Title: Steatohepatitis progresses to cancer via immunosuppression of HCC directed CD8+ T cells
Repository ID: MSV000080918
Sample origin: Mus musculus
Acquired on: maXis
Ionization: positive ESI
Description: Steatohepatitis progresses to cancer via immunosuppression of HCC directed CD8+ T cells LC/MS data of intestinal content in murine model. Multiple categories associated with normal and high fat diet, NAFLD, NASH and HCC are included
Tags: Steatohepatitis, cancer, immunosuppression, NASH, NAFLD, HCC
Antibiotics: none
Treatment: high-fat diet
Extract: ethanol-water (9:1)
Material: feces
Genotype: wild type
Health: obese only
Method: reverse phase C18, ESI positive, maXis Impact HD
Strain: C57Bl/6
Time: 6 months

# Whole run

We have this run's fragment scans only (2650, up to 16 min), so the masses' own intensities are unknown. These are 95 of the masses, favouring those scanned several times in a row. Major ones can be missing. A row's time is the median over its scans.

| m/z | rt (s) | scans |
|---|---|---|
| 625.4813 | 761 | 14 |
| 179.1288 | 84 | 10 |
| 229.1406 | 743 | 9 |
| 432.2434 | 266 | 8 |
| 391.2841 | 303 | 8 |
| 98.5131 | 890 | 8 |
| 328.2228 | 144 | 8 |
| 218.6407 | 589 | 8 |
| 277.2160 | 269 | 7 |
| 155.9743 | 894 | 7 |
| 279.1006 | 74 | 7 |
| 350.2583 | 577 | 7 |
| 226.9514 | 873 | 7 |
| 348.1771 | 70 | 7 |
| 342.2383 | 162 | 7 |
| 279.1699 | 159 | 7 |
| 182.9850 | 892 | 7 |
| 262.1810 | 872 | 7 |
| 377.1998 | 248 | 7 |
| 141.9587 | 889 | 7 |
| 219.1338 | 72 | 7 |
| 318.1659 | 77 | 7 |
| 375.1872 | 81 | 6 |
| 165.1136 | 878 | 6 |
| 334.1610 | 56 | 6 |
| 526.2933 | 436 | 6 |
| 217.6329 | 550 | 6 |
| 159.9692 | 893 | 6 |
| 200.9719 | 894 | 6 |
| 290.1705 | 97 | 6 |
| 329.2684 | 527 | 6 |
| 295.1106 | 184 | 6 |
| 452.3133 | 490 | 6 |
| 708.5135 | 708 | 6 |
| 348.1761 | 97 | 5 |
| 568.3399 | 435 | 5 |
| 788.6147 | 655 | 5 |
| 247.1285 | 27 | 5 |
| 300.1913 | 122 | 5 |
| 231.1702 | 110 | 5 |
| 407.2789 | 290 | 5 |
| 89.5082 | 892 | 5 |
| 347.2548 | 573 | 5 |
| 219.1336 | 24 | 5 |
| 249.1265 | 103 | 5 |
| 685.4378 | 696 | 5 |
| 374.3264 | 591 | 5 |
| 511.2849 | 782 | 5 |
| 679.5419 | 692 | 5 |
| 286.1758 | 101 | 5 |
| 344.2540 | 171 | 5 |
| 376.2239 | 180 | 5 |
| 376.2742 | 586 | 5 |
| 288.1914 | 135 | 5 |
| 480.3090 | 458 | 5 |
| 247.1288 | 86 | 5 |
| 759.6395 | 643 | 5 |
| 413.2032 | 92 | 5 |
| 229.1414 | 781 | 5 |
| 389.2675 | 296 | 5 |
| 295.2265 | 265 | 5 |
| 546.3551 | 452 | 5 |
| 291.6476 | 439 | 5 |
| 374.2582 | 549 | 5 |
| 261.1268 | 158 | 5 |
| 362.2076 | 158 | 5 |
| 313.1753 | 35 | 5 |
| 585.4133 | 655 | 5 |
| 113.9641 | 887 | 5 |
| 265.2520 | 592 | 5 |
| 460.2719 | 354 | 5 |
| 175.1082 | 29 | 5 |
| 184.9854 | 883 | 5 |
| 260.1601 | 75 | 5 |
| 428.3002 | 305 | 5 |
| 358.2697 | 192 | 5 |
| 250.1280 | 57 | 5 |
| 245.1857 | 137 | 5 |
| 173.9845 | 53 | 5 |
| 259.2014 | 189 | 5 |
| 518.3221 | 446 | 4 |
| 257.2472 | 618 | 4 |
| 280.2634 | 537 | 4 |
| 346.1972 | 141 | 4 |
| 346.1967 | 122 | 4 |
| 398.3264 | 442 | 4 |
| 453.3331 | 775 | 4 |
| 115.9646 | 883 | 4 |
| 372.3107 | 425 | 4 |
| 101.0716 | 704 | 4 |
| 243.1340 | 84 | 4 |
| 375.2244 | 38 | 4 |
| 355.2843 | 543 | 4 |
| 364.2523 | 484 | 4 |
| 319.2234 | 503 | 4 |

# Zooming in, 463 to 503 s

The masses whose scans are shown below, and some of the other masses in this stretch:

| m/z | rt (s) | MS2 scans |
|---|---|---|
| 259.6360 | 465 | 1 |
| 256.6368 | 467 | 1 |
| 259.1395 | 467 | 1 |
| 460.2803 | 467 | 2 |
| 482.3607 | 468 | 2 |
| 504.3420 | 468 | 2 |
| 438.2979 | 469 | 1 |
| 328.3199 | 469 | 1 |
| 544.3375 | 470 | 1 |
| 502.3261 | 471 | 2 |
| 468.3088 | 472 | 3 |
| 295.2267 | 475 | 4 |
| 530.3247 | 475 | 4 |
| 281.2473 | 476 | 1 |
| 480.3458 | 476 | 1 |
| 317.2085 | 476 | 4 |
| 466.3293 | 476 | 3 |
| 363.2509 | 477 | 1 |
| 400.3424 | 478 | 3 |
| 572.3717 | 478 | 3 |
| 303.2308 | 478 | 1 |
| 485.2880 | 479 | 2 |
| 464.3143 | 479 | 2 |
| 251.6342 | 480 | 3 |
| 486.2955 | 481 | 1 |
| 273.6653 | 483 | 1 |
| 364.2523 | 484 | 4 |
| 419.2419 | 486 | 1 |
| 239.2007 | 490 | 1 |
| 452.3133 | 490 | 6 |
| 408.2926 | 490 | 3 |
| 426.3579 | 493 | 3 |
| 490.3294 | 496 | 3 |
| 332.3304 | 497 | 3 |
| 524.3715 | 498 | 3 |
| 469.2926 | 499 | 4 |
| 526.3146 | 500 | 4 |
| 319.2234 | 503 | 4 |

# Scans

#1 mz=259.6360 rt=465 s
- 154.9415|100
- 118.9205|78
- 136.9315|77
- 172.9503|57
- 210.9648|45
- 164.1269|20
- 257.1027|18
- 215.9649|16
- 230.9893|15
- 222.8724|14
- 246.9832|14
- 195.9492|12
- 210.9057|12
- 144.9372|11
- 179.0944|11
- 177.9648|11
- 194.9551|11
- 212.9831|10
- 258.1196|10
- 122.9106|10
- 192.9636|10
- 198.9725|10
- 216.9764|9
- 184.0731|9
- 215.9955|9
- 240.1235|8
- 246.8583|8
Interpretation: Likely inorganic or metal-containing ion. Confidence 0.65.

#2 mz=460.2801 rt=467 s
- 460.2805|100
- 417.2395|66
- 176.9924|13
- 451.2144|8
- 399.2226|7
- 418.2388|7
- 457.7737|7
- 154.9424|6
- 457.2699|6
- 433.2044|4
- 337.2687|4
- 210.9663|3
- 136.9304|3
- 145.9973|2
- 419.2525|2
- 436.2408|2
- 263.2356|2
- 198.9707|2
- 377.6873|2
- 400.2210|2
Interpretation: A weak lead: LPE O-16:1, C21H44NO6P, [M+Na]+. Confidence 0.60.
Fragment ions: 417.2395 C19H39NaO6P+ (loss of C2H5N); 176.9924 C3H7NaO5P+

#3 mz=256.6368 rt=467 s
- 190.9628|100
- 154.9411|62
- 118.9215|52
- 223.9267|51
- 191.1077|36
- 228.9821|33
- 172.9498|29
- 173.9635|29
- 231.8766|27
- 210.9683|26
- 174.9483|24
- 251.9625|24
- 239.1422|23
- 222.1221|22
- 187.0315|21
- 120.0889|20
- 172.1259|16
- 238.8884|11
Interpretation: Likely inorganic or metal-containing ion. Confidence 0.65.

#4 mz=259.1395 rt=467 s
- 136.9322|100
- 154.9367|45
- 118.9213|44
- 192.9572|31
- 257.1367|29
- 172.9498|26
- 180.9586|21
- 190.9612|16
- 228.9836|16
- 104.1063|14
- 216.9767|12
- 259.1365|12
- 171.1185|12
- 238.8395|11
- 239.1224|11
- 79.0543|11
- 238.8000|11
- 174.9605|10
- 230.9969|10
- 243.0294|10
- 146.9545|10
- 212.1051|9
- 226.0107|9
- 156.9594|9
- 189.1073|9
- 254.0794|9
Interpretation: Low-mass fragments fit 104.1063 C5H14NO+.

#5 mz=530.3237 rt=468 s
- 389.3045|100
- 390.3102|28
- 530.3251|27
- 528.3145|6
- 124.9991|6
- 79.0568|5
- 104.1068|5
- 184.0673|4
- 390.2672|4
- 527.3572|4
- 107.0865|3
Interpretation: LPE 22:4, C27H48NO7P, [M+H]+; lysophosphatidylethanolamine by its class-specific fragments.
Fragment ions: 530.3251 C27H49NO7P+ precursor; 389.3045 C25H41O3+

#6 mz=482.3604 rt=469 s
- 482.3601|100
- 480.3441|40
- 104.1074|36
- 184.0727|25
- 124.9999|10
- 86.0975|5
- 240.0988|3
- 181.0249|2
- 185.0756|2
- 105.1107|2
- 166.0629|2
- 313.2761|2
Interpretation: Likely the lipid LPC O-16:0 (C24H52NO6P, [M+H]+). Confidence 0.74.
Fragment ions: 482.3601 C24H53NO6P+ precursor; 240.0988 C8H19NO5P+; 184.0727 C5H15NO4P+; 166.0629 C5H13NO3P+; 124.9999 C2H6O4P+; 104.1074 C5H14NO+; 86.0975 C5H12N+

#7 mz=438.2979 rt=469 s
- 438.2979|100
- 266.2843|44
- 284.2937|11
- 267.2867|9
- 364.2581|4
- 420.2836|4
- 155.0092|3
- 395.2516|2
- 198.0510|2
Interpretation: Comes out with scan 2, and together they fit one molecule, C21H44NO6P, as [M+Na]+ there and [M+H]+ here. A weak lead: LPE O-16:1, C21H44NO6P, [M+H]+. This scan alone may not settle the call. Confidence 0.54.
Fragment ions: 438.2979 C21H45NO6P+ precursor; 266.2843 C18H36N+

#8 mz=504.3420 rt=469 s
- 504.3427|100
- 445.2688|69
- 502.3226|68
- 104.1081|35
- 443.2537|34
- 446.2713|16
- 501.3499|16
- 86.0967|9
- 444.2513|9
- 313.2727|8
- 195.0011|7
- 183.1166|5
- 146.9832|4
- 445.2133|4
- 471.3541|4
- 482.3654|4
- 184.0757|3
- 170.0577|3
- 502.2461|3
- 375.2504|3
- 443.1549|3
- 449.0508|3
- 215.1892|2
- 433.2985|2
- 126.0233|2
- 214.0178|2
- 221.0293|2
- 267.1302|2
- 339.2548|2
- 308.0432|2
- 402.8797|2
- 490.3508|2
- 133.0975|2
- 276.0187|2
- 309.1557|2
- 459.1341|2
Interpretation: Comes out with scan 6, and the two masses fit one molecule, C24H52NO6P, as [M+H]+ there and [M+Na]+ here. So this ion is probably C24H52NNaO6P+.

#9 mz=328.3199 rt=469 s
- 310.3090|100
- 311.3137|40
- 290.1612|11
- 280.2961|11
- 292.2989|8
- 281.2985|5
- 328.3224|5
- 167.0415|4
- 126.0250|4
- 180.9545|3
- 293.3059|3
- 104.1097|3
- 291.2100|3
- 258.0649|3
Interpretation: Ion formula probably C20H42NO2+.

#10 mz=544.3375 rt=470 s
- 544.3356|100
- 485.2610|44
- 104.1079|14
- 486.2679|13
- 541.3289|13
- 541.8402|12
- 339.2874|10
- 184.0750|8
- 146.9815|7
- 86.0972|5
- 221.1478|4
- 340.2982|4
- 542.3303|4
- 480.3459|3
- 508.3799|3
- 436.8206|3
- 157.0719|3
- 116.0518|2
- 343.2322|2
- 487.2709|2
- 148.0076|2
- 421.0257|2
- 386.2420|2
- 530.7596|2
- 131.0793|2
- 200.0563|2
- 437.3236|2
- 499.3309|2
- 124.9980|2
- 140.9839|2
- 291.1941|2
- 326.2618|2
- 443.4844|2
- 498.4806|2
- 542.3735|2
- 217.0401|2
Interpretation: The ion is C26H52NNaO7P+.

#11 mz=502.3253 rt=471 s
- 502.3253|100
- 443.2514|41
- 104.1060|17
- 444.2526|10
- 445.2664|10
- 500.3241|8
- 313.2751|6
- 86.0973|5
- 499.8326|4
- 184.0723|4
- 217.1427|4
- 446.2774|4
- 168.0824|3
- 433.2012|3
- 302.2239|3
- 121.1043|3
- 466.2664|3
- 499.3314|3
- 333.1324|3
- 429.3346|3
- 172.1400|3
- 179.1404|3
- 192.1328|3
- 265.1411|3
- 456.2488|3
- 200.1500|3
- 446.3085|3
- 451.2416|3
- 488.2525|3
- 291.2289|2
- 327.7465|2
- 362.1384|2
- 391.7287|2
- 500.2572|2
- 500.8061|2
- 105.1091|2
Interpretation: The ion is C24H50NNaO6P+.

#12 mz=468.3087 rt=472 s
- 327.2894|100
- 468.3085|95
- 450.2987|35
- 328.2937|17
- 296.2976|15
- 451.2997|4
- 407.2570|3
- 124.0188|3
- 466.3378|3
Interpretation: Lipid: LPE 17:0 (C22H46NO7P, [M+H]+).
Fragment ions: 468.3085 C22H47NO7P+ precursor; 450.2987 C22H45NO6P+ (loss of H2O); 327.2894 C20H39O3+

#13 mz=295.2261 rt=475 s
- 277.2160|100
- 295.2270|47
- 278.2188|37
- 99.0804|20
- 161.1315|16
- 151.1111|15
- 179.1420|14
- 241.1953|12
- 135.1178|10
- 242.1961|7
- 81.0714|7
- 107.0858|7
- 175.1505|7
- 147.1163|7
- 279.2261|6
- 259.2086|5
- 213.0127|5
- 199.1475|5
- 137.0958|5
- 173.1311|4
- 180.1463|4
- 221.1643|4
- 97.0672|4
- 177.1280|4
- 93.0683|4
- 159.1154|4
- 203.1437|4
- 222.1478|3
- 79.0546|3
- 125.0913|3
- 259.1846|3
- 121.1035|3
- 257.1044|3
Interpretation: Likely formula C18H30O3 ([M+H]+, ion C18H31O3+). Confidence 0.93.
Fragment ions: 295.2270 C18H31O3+ precursor; 277.2160 C18H29O2+ (loss of H2O); 241.1953 C18H25+ (loss of 3 H2O); 199.1475 C15H19+; 151.1111 C10H15O+; 147.1163 C11H15+; 137.0958 C9H13O+; 135.1178 C10H15+; 107.0858 C8H11+; 99.0804 C6H11O+

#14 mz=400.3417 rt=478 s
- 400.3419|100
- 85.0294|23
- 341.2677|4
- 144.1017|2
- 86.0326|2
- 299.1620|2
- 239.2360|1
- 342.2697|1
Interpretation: [M+H]+ of CAR 16:0, C23H45NO4 (rule-based lipid annotation). The spectrum gives chain length, not branching or attachment site.
Fragment ions: 400.3419 C23H46NO4+ precursor; 341.2677 C20H37O4+ (loss of C3H9N); 144.1017 C7H14NO2+; 85.0294 C4H5O2+

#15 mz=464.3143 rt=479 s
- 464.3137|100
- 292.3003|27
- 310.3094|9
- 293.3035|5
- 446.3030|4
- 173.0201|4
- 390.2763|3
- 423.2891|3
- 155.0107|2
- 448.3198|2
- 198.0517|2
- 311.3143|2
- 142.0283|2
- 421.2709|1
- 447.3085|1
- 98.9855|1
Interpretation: Likely formula C23H46NO6P ([M+H]+, ion C23H47NO6P+). Confidence 0.97. Class: Glycerophospholipids.
Fragment ions: 464.3137 C23H47NO6P+ precursor; 446.3030 C23H45NO5P+ (loss of H2O); 423.2891 C21H44O6P+ (loss of C2H3N); 421.2709 C21H42O6P+ (loss of C2H5N); 390.2763 C20H41NO4P+ (loss of C3H6O2); 310.3094 C20H40NO+; 292.3003 C20H38N+; 155.0107 C3H8O5P+
Ranked candidates for C23H46NO6P [M+H]+: CCCCCC=CCC=CCCCCCCCCNCCOP(=O)(O)OCC(O)CO (in silico): 0.14; not listed: 0.86

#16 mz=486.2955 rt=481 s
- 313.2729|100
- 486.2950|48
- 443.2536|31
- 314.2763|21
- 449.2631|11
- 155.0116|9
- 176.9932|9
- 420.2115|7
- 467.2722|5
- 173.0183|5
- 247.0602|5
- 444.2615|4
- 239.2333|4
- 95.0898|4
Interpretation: Comes out with scan 15, and together they fit one molecule, C23H46NO6P, as [M+H]+ there and [M+Na]+ here. A weak lead: LPE O-18:2, C23H46NO6P, [M+Na]+. This scan alone may not settle the call. Confidence 0.60.
Fragment ions: 486.2950 C23H46NNaO6P+ precursor; 443.2536 C21H41NaO6P+ (loss of C2H5N); 313.2729 C19H37O3+; 176.9932 C3H7NaO5P+; 155.0116 C3H8O5P+

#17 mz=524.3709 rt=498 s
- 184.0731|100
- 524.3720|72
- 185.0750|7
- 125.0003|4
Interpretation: The ion is C26H55NO7P+. Confidence 1.00.
Fragment ions: 524.3720 C26H55NO7P+ precursor; 184.0731 C5H15NO4P+; 125.0003 C2H6O4P+

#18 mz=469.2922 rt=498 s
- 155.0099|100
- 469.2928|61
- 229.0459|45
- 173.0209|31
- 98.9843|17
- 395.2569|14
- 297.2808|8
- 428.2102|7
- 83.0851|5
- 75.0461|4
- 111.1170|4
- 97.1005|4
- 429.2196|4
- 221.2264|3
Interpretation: Lipid LPG O-16:1 (C22H45O8P, [M+H]+); chains and positions are not fixed. Confidence 0.92.
Fragment ions: 469.2928 C22H46O8P+ precursor; 395.2569 C19H40O6P+ (loss of C3H6O2); 173.0209 C3H10O6P+; 155.0099 C3H8O5P+; 98.9843 H4O4P+; 83.0851 C6H11+

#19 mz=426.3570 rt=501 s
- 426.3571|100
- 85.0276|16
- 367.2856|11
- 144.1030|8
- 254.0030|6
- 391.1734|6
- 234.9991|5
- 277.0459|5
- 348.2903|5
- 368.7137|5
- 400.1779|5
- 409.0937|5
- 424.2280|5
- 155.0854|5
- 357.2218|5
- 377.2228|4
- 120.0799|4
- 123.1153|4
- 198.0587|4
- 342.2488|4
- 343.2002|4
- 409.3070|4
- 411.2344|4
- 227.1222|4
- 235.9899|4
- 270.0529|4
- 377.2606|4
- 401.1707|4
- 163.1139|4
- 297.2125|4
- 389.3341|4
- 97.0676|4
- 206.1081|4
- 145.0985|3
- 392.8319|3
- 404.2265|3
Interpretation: Fragments are those of a acylcarnitine. Mass fits CAR 18:1, C25H47NO4, as [M+H]+.
Fragment ions: 426.3571 C25H48NO4+ precursor; 367.2856 C22H39O4+ (loss of C3H9N); 348.2903 C22H38NO2+; 155.0854 C12H11+; 144.1030 C7H14NO2+; 85.0276 C4H5O2+

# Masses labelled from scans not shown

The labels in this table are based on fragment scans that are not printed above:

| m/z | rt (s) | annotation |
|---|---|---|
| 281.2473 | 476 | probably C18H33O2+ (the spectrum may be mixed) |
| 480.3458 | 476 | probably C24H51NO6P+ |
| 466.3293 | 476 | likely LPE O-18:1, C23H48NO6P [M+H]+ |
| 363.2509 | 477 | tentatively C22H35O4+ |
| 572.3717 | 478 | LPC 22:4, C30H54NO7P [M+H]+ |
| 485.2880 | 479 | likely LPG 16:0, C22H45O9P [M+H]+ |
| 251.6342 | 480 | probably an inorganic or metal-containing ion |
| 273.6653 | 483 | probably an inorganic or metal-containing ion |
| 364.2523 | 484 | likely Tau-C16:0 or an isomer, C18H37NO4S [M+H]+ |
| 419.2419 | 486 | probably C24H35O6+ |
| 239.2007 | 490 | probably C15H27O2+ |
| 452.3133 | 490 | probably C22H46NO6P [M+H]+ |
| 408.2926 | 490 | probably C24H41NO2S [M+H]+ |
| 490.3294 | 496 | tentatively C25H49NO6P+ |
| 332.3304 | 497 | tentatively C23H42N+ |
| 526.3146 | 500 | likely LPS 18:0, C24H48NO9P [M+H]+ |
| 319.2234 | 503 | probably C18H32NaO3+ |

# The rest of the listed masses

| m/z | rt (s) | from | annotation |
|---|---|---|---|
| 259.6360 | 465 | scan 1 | probably an inorganic or metal-containing ion |
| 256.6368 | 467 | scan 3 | probably an inorganic or metal-containing ion |
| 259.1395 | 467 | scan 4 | unlabelled |
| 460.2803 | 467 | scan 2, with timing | probably [M+Na]+ of the molecule that gives 438.2979 (tentatively LPE O-16:1) |
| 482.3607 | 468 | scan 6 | likely LPC O-16:0, C24H52NO6P [M+H]+ |
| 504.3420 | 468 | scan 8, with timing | probably [M+Na]+ of the molecule that gives 482.3607 (likely LPC O-16:0) |
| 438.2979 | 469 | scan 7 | tentatively LPE O-16:1, C21H44NO6P [M+H]+ |
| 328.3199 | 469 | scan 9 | tentatively C20H42NO2+ |
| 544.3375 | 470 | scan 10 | probably C26H52NNaO7P+ |
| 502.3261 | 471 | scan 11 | probably C24H50NNaO6P+ |
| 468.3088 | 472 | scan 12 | LPE 17:0, C22H46NO7P [M+H]+ |
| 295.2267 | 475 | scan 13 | probably C18H30O3 [M+H]+ |
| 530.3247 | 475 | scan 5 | LPE 22:4, C27H48NO7P [M+H]+ |
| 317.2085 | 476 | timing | probably [M+Na]+ of the molecule that gives 295.2267 (C18H30O3) |
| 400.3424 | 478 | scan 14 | CAR 16:0, C23H45NO4 [M+H]+ |
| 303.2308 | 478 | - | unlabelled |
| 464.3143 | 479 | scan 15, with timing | probably [M+H]+ of the molecule that gives 486.2955 (tentatively LPE O-18:2) |
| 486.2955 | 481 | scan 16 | tentatively LPE O-18:2, C23H46NO6P [M+Na]+ |
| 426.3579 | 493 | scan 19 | CAR 18:1, C25H47NO4 [M+H]+ |
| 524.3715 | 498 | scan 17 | C26H55NO7P+ |
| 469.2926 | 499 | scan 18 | LPG O-16:1, C22H45O8P [M+H]+ |

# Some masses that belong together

- At 468 s, 2 masses probably come from one molecule, likely LPC O-16:0 (C24H52NO6P): 482.3607 [M+H]+ and 504.3420 [M+Na]+.
- At 469 s, 2 masses probably come from one molecule, tentatively LPE O-16:1 (C21H44NO6P): 438.2979 [M+H]+ and 460.2803 [M+Na]+.
- At 475 s, 2 masses probably come from one molecule, C18H30O3: 295.2267 [M+H]+ and 317.2085 [M+Na]+.
- At 481 s, 2 masses probably come from one molecule, tentatively LPE O-18:2 (C23H46NO6P): 486.2955 [M+Na]+ and 464.3143 [M+H]+.